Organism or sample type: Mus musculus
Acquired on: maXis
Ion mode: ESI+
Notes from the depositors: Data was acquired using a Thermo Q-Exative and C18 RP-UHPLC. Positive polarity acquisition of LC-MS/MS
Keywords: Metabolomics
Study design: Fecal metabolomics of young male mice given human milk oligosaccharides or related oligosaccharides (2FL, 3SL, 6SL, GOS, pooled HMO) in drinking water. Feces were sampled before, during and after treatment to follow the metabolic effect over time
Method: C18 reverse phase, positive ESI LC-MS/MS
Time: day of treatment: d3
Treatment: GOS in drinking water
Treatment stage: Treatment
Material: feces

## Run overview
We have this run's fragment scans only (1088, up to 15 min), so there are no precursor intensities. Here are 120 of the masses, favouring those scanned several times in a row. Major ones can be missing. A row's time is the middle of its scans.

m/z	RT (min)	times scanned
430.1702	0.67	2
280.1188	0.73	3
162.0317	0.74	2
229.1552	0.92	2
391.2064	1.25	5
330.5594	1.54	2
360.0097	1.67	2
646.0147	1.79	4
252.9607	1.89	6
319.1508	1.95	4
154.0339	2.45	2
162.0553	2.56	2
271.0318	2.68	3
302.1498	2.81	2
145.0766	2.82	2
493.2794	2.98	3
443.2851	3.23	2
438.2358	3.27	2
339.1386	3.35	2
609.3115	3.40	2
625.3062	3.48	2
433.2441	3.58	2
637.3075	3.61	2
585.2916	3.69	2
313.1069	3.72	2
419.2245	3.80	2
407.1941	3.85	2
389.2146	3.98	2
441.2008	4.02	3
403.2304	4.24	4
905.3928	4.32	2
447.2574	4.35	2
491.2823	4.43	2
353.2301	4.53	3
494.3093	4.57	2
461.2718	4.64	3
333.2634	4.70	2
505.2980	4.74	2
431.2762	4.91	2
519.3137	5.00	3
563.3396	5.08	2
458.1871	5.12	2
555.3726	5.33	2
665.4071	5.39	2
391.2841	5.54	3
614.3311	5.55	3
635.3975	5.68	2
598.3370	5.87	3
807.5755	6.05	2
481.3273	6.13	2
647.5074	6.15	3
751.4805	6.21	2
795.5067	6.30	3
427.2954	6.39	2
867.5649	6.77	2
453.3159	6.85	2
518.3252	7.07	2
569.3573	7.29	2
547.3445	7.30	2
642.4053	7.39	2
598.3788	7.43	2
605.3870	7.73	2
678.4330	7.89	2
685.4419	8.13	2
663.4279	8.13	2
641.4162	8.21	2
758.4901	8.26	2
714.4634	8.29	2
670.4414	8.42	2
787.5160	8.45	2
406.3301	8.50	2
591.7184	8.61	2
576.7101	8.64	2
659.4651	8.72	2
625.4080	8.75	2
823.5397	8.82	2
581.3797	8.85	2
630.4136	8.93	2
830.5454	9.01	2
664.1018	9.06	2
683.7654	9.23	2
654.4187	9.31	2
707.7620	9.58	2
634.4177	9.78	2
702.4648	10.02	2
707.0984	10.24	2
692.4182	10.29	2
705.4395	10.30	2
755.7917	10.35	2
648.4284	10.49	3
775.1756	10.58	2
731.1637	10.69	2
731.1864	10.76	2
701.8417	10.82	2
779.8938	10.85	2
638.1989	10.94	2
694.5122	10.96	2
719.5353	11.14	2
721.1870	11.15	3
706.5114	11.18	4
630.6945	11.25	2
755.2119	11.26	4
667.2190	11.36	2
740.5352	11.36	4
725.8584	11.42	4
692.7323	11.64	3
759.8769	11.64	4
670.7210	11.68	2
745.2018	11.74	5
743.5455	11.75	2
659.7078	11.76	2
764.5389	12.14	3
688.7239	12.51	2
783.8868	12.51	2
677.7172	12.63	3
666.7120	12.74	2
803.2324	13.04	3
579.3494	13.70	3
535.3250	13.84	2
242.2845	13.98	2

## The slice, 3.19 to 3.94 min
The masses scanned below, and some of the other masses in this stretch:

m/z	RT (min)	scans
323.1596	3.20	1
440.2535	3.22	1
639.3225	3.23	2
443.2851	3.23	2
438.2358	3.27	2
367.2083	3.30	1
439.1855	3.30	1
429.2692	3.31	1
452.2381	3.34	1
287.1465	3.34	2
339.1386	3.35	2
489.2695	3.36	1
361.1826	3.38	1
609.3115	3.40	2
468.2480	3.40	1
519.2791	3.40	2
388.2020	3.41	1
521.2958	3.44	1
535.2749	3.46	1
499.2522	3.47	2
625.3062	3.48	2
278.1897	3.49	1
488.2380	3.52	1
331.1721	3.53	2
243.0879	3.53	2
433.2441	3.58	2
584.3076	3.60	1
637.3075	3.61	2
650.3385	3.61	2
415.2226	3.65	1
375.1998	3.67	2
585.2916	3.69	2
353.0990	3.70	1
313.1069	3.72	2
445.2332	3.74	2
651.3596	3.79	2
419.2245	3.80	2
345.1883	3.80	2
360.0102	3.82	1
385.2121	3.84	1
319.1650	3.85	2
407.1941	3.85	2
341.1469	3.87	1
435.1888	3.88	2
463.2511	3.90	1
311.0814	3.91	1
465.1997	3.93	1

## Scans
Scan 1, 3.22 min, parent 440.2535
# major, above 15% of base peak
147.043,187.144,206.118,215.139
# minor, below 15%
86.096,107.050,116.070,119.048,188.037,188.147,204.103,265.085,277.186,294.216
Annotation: Ion formula probably C25H34N3O4+. Estimated probability 0.61.
Peak assignments: m/z 86.096 C5H12N+; m/z 107.050 C7H7O+; m/z 116.070 C5H10NO2+; m/z 187.144 C9H19N2O2+; m/z 204.103 C12H14NO2+; m/z 206.118 C12H16NO2+; m/z 215.139 C10H19N2O3+
Candidates for C25H33N3O4 [M+H]+, with the chance of each: O=C(C=Cc1ccc(O)cc1)NCCCCNCCCNC(=O)CCc1ccc(O)cc1 (in silico), p=0.12; something else, p=0.88

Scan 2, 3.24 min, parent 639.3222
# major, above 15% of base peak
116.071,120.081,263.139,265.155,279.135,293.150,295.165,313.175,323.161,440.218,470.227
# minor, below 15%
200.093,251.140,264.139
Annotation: Ion formula probably C30H47N4O11+. Estimated probability 0.64.
Peak assignments: m/z 116.071 C5H10NO2+; m/z 120.081 C8H10N+; m/z 200.093 C9H14NO4+; m/z 251.140 C13H19N2O3+; m/z 263.139 C14H19N2O3+; m/z 265.155 C14H21N2O3+; m/z 279.135 C14H19N2O4+; m/z 293.150 C15H21N2O4+; m/z 295.165 C15H23N2O4+; m/z 313.175 C15H25N2O5+; m/z 323.161 C16H23N2O5+
Candidates for C30H46N4O11 [M+H]+, with the chance of each: CC(C)CC(NC(=O)C(NCC(=O)C(O)C(O)C(O)CO)C(C)O)C(=O)NC(Cc1ccccc1)C(=O)N1CCCC1C(=O)O (in silico), p=0.14; something else, p=0.86

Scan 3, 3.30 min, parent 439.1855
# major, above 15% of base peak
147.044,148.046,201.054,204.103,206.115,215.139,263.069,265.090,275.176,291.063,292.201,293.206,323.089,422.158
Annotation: Likely formula C24H26N2O6 ([M+H]+, ion C24H27N2O6+). A better scan would help confirm this. Estimated probability 0.70.
Peak assignments: m/z 147.044 C9H7O2+; m/z 201.054 C12H9O3+; m/z 204.103 C12H14NO2+; m/z 215.139 C10H19N2O3+; m/z 263.069 C17H11O3+ loss of C7H16N2O3; m/z 275.176 C16H23N2O2+ loss of C8H4O4; m/z 291.063 C13H11N2O6+ loss of C11H16; m/z 422.158 C24H24NO6+ loss of NH3

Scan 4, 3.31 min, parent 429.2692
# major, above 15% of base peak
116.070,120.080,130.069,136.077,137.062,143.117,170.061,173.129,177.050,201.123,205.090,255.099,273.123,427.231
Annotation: Ion formula probably C20H37N4O6+. A better scan would help confirm this.

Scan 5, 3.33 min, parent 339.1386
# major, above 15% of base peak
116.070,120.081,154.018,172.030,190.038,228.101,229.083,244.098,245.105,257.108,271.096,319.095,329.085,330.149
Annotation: Small ions: 120.081 C8H10N+, 116.070 C5H10NO2+. Often a marker: 120.081 (phenylalanine immonium); isomers are possible.

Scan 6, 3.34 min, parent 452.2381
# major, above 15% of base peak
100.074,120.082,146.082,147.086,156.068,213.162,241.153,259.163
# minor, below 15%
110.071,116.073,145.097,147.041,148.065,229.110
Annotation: Ion formula probably C22H34N3O7+. A better scan would help confirm this.

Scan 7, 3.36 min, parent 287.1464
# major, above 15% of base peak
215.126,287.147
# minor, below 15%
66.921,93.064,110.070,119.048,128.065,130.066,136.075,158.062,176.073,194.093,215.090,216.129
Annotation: Ion formula probably C12H24NaO6+. A better scan would help confirm this. Estimated probability 0.76.
Peak assignments: m/z 119.048 C8H7O+; m/z 215.090 C8H16NaO5+ loss of C4H8O; m/z 215.126 C9H20NaO4+ loss of C3H4O2; m/z 287.147 precursor

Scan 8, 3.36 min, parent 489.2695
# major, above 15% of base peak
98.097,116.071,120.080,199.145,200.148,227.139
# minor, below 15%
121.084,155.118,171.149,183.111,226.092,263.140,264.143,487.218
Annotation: Ion formula probably C25H37N4O6+. Estimated probability 0.54.
Peak assignments: m/z 98.097 C6H12N+; m/z 116.071 C5H10NO2+; m/z 120.080 C8H10N+; m/z 155.118 C8H15N2O+; m/z 171.149 C9H19N2O+; m/z 199.145 C10H19N2O2+; m/z 227.139 C11H19N2O3+; m/z 263.140 C14H19N2O3+

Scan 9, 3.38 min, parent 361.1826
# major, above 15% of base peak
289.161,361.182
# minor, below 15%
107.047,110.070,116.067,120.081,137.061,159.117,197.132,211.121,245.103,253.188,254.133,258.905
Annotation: Small ions: 159.117 C12H15+, 137.061 C8H9O2+, 120.081 C8H10N+.

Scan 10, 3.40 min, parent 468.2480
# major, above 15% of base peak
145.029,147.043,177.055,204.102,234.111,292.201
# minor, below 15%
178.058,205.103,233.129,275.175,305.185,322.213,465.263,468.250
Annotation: [M+H]+ of C26H33N3O5; a weak lead is COc1cc(C=CC(=O)NCCCCN(CCCN)C(=O)C=Cc2ccc(O)cc2)ccc1O or something close to it. Estimated probability 0.53.
Peak assignments: m/z 145.029 C9H5O2+; m/z 147.043 C9H7O2+; m/z 177.055 C10H9O3+; m/z 204.102 C12H14NO2+; m/z 233.129 C13H17N2O2+; m/z 234.111 C13H16NO3+; m/z 275.175 C16H23N2O2+ loss of C10H11NO3; m/z 292.201 C16H26N3O2+ loss of C10H8O3; m/z 305.185 C17H25N2O3+ loss of C9H9NO2; m/z 322.213 C17H28N3O3+ loss of C9H6O2; m/z 468.250 precursor
Candidates for C26H33N3O5 [M+H]+, with the chance of each: COc1cc(C=CC(=O)NCCCCN(CCCN)C(=O)C=Cc2ccc(O)cc2)ccc1O, p=0.12; COc1cc(C=CC(=O)NCCCCNCCCNC(=O)C=Cc2ccc(O)cc2)ccc1O, p=0.11; COc1cc(C=CC(=O)N(CCCCN)CCCNC(=O)C=Cc2ccc(O)cc2)ccc1O, p=0.10; COc1cc(C=CC(=O)NCCCNCCCCNC(=O)C=Cc2ccc(O)cc2)ccc1O, p=0.05; something else, p=0.62

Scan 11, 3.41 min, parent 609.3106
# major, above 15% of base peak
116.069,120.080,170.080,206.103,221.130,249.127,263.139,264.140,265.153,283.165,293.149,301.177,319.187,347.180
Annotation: Likely formula C29H44N4O10 ([M+H]+, ion C29H45N4O10+). Estimated probability 0.89. Likely class: Carboxylic acids and derivatives.
Peak assignments: m/z 120.080 C8H10N+; m/z 170.080 C6H10N4O2+•; m/z 206.103 C8H16NO5+; m/z 249.127 C18H17O+; m/z 263.139 C14H19N2O3+; m/z 283.165 C14H23N2O4+; m/z 293.149 C15H21N2O4+; m/z 301.177 C14H25N2O5+; m/z 319.187 C14H27N2O6+

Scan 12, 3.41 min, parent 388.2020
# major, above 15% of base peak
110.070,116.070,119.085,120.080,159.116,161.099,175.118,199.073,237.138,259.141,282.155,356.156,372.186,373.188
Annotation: Small ions: 120.080 C8H10N+, 119.085 C9H11+. Often a marker: 120.080 (phenylalanine immonium); isomers are possible.

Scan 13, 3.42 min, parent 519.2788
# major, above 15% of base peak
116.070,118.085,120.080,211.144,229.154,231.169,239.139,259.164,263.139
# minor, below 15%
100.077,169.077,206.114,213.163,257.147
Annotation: Likely formula C26H38N4O7 ([M+H]+, ion C26H39N4O7+). A better scan would help confirm this. Estimated probability 0.70.
Peak assignments: m/z 100.077 C5H10NO+; m/z 116.070 C5H10NO2+; m/z 118.085 C5H12NO2+; m/z 120.080 C8H10N+; m/z 169.077 C11H9N2+; m/z 206.114 C7H16N3O4+; m/z 211.144 C11H19N2O2+; m/z 213.163 C16H21+; m/z 229.154 C11H21N2O3+; m/z 239.139 C12H19N2O3+; m/z 257.147 C7H21N4O6+; m/z 259.164 C12H23N2O4+; m/z 263.139 C14H19N2O3+

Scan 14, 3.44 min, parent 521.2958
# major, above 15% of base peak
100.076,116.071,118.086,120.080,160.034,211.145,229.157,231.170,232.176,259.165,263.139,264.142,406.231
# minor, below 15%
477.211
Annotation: Ion formula probably C26H41N4O7+. Estimated probability 0.66.
Peak assignments: m/z 100.076 C5H10NO+; m/z 116.071 C5H10NO2+; m/z 118.086 C5H12NO2+; m/z 120.080 C8H10N+; m/z 211.145 C11H19N2O2+; m/z 231.170 C11H23N2O3+; m/z 259.165 C12H23N2O4+; m/z 263.139 C14H19N2O3+

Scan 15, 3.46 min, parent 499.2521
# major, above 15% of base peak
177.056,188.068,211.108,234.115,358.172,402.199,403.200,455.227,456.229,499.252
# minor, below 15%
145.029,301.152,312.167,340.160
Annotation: Likely formula C24H36N4O6 ([M+Na]+, ion C24H36N4NaO6+). Another ion of the same compound would help confirm this. Estimated probability 0.76.
Peak assignments: m/z 145.029 C9H5O2+; m/z 177.056 C10H9O3+; m/z 188.068 C9H11NNaO2+; m/z 234.115 C16H14N2+•; m/z 312.167 C16H23N3NaO2+ loss of C8H13NO4; m/z 358.172 C17H25N3NaO4+ loss of C7H11NO2; m/z 402.199 C19H29N3NaO5+ loss of C5H7NO; m/z 499.252 precursor

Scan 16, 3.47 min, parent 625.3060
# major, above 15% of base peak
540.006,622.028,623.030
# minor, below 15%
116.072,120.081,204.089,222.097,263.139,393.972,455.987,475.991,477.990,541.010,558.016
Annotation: Likely formula C29H44N4O11 ([M+H]+, ion C29H45N4O11+). Much of the strong signal is not assigned to this ion.

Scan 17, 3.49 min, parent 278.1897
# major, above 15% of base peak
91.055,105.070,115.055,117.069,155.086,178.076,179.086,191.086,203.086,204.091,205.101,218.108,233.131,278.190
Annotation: Ion formula C20H24N+; adduct and structure open.

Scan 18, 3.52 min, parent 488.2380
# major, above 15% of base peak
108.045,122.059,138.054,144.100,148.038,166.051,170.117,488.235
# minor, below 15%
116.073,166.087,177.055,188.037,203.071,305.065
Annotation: Small ions: 166.087 C9H12NO2+, 108.045 C6H6NO+.

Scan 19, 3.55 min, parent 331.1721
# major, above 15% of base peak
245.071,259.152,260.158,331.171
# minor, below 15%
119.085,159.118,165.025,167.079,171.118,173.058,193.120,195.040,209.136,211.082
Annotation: Small ions: 159.118 C12H15+, 119.085 C9H11+.

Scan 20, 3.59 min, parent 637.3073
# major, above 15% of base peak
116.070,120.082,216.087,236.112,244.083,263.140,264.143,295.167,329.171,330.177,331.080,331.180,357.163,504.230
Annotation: Small ions: 120.082 C8H10N+, 116.070 C5H10NO2+. Often a marker: 120.082 (phenylalanine immonium); isomers are possible.

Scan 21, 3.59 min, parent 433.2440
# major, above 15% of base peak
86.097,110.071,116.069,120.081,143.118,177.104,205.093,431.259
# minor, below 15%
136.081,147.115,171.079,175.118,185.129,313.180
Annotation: Likely formula C22H32N4O5 ([M+H]+, ion C22H33N4O5+). A better scan would help confirm this. Estimated probability 0.92.
Peak assignments: m/z 86.097 C5H12N+; m/z 110.071 C5H8N3+; m/z 120.081 C8H10N+; m/z 143.118 C7H15N2O+; m/z 171.079 C10H9N3+•; m/z 185.129 C9H17N2O2+; m/z 205.093 C6H13N4O4+; m/z 313.180 C20H25O3+ loss of C2H8N4O2

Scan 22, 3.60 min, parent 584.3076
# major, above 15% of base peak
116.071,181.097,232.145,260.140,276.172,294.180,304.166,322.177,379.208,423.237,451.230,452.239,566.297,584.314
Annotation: Ion formula probably C30H42N5O7+. Estimated probability 0.65.
Peak assignments: m/z 116.071 C5H10NO2+; m/z 181.097 C9H13N2O2+; m/z 232.145 C13H18N3O+; m/z 260.140 C14H18N3O2+; m/z 304.166 C16H22N3O3+; m/z 322.177 C16H24N3O4+; m/z 451.230 C22H33N3O7+•; m/z 452.239 C22H34N3O7+ loss of C8H8N2; m/z 566.297 C30H40N5O6+ loss of H2O; m/z 584.314 precursor

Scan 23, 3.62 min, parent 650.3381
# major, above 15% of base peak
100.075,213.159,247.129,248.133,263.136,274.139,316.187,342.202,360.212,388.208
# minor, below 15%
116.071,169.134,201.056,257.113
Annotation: Likely formula C31H47N5O10 ([M+H]+, ion C31H48N5O10+). Estimated probability 0.75.
Peak assignments: m/z 116.071 C5H10NO2+; m/z 169.134 C9H17N2O+; m/z 213.159 C11H21N2O2+; m/z 247.129 C10H19N2O5+; m/z 257.113 C11H17N2O5+; m/z 263.136 C9H19N4O5+; m/z 274.139 C11H20N3O5+; m/z 316.187 C14H26N3O5+; m/z 342.202 C16H28N3O5+; m/z 360.212 C16H30N3O6+; m/z 388.208 C17H30N3O7+

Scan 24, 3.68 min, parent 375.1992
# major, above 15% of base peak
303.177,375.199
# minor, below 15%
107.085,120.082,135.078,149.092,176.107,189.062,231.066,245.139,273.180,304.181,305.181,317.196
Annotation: Likely formula C16H32O8 ([M+Na]+, ion C16H32NaO8+). Estimated probability 0.91. Likely class: Carboxylic acids and derivatives. A better scan would help confirm this.
Peak assignments: m/z 107.085 C8H11+; m/z 245.139 C12H21O5+; m/z 303.177 C13H28NaO6+ loss of C3H4O2; m/z 317.196 C16H29O6+; m/z 375.199 precursor
Candidates for C16H32O8 [M+Na]+, with the chance of each: CCCOCCOCCOCCOCCOCCOCCC(=O)O, p=0.09; CC(C)OCCOCCOCCOCCOCCOCCC(=O)O, p=0.04; something else, p=0.87

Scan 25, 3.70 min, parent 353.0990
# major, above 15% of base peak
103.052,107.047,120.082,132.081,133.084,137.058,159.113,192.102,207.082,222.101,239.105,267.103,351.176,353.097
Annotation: Small ions: 132.081 C9H10N+.

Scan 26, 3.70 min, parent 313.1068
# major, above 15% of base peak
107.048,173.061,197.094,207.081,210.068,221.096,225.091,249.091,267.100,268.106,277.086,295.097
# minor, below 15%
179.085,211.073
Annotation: Likely formula C18H16O5 ([M+H]+, ion C18H17O5+). Estimated probability 0.89.
Peak assignments: m/z 173.061 C11H9O2+ loss of C7H8O3; m/z 179.085 C14H11+ loss of C4H6O5; m/z 207.081 C15H11O+ loss of C3H6O4; m/z 210.068 C14H10O2+•; m/z 221.096 C16H13O+ loss of C2H4O4; m/z 225.091 C15H13O2+ loss of C3H4O3; m/z 249.091 C17H13O2+ loss of CH2O2 + H2O; m/z 267.100 C17H15O3+ loss of CH2O2; m/z 277.086 C18H13O3+ loss of 2 H2O; m/z 295.097 C18H15O4+ loss of H2O

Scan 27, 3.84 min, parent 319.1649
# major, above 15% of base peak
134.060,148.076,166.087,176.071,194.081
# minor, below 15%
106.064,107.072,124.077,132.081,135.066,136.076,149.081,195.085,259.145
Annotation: Likely formula C17H22N2O4 ([M+H]+, ion C17H23N2O4+). Estimated probability 0.87.
Peak assignments: m/z 124.077 C7H10NO+ loss of C10H13NO3; m/z 132.081 C9H10N+ loss of C8H13NO4; m/z 134.060 C8H8NO+ loss of C9H15NO3; m/z 135.066 C5H11O4+ loss of C12H12N2; m/z 136.076 C8H10NO+ loss of C9H13NO3; m/z 148.076 C9H10NO+ loss of C8H13NO3; m/z 166.087 C9H12NO2+ loss of C8H11NO2; m/z 176.071 C10H10NO2+ loss of C7H13NO2; m/z 194.081 C10H12NO3+ loss of C7H11NO; m/z 259.145 C15H19N2O2+ loss of C2H4O2

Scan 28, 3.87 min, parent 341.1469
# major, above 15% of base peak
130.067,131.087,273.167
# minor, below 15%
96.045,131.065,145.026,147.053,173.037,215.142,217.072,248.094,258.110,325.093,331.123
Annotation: Comes out with scan 27, and together they fit one molecule, C17H22N2O4, as [M+H]+ there and [M+Na]+ here. So this ion is probably C17H22N2NaO4+.

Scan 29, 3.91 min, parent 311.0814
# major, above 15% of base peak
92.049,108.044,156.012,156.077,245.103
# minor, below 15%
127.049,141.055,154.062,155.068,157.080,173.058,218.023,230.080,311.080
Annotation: Likely Sulfadimethoxine, COc1cc(NS(=O)(=O)c2ccc(N)cc2)nc(OC)n1 (C12H14N4O4S, [M+H]+). Estimated probability 0.78. Likely class: Benzene and substituted derivatives.
Peak assignments: m/z 92.049 C6H6N+ (piece *c1ccc(N)cc1); m/z 108.044 C6H6NO+; m/z 141.055 C7H9O3+ loss of C5H6N4OS; m/z 154.062 C6H8N3O2+ (piece *Nc1cc(OC)nc(OC)n1); m/z 156.012 C6H6NO2S+ (piece *S(=O)(=O)c1ccc(N)cc1); m/z 156.077 C6H10N3O2+ (piece *Nc1cc(OC)nc(OC)n1); m/z 173.058 C9H7N3O+•; m/z 218.023 C6H8N3O4S+ (piece *S(=O)(=O)Nc1cc(OC)nc(OC)n1); m/z 245.103 C12H13N4O2+ loss of H2O2S; m/z 311.080 precursor
Candidates for C12H14N4O4S [M+H]+, with the chance of each: Sulfadimethoxine, COc1cc(NS(=O)(=O)c2ccc(N)cc2)nc(OC)n1, p=0.78; sulphamoprine, COc1cc(OC)nc(NS(=O)(=O)c2ccc(N)cc2)n1, p=0.09; Sulfadoxine, COc1ncnc(NS(=O)(=O)c2ccc(N)cc2)c1OC, p=0.05; something else, p=0.08

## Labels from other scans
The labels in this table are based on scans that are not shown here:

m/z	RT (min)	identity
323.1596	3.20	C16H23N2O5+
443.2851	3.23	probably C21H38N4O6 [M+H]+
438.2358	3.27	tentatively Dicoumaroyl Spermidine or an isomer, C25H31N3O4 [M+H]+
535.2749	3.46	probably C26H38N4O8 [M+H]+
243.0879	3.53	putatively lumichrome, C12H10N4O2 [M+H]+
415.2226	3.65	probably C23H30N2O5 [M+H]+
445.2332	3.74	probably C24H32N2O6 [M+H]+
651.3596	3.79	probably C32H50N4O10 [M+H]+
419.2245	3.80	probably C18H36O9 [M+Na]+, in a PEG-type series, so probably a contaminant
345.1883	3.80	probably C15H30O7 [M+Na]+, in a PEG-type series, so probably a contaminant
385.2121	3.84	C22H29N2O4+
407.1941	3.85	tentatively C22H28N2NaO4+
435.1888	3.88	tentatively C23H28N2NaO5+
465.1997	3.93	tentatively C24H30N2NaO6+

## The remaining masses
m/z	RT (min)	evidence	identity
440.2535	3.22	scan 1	tentatively C25H34N3O4+
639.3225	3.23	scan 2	tentatively C30H47N4O11+
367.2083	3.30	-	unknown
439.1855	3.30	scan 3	probably C24H26N2O6 [M+H]+
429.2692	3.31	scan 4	tentatively C20H37N4O6+
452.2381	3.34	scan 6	tentatively C22H34N3O7+
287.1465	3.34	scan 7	tentatively C12H24NaO6+, in a PEG-type series, so probably a contaminant
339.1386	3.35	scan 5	unknown
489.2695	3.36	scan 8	tentatively C25H37N4O6+
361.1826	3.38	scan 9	unknown
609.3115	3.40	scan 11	probably C29H44N4O10 [M+H]+
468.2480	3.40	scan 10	tentatively COc1cc(C=CC(=O)NCCCCN(CCCN)C(=O)C=Cc2ccc(O)cc2)ccc1O or an isomer, C26H33N3O5 [M+H]+
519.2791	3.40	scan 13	probably C26H38N4O7 [M+H]+
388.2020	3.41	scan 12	unknown
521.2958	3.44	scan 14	tentatively C26H41N4O7+
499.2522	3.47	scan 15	probably C24H36N4O6 [M+Na]+
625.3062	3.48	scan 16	probably C29H44N4O11 [M+H]+ (the spectrum may be mixed)
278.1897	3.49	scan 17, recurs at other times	probably C20H24N+ (perhaps background, or a peak's tail)
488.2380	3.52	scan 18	unknown
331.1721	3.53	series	probably a PEG-type polymer or detergent, in a series 44.026 Da apart in neutral mass
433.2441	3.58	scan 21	probably C22H32N4O5 [M+H]+
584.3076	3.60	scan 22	tentatively C30H42N5O7+
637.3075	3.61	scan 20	unknown
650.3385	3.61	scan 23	probably C31H47N5O10 [M+H]+
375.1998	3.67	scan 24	probably C16H32O8 [M+Na]+, in a PEG-type series, so probably a contaminant
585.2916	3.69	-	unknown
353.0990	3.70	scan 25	unknown
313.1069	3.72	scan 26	probably C18H16O5 [M+H]+
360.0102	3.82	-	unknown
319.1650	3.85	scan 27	probably C17H22N2O4 [M+H]+
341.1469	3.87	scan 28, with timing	probably [M+Na]+ of the molecule that gives 319.1650 (C17H22N2O4)
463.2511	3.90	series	probably a PEG-type polymer or detergent, in a series 44.026 Da apart in neutral mass
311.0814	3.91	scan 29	likely Sulfadimethoxine, C12H14N4O4S [M+H]+, often an added standard

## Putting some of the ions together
- At 3.85 min, 2 masses probably come from one molecule, C17H22N2O4: 319.1650 [M+H]+ and 341.1469 [M+Na]+.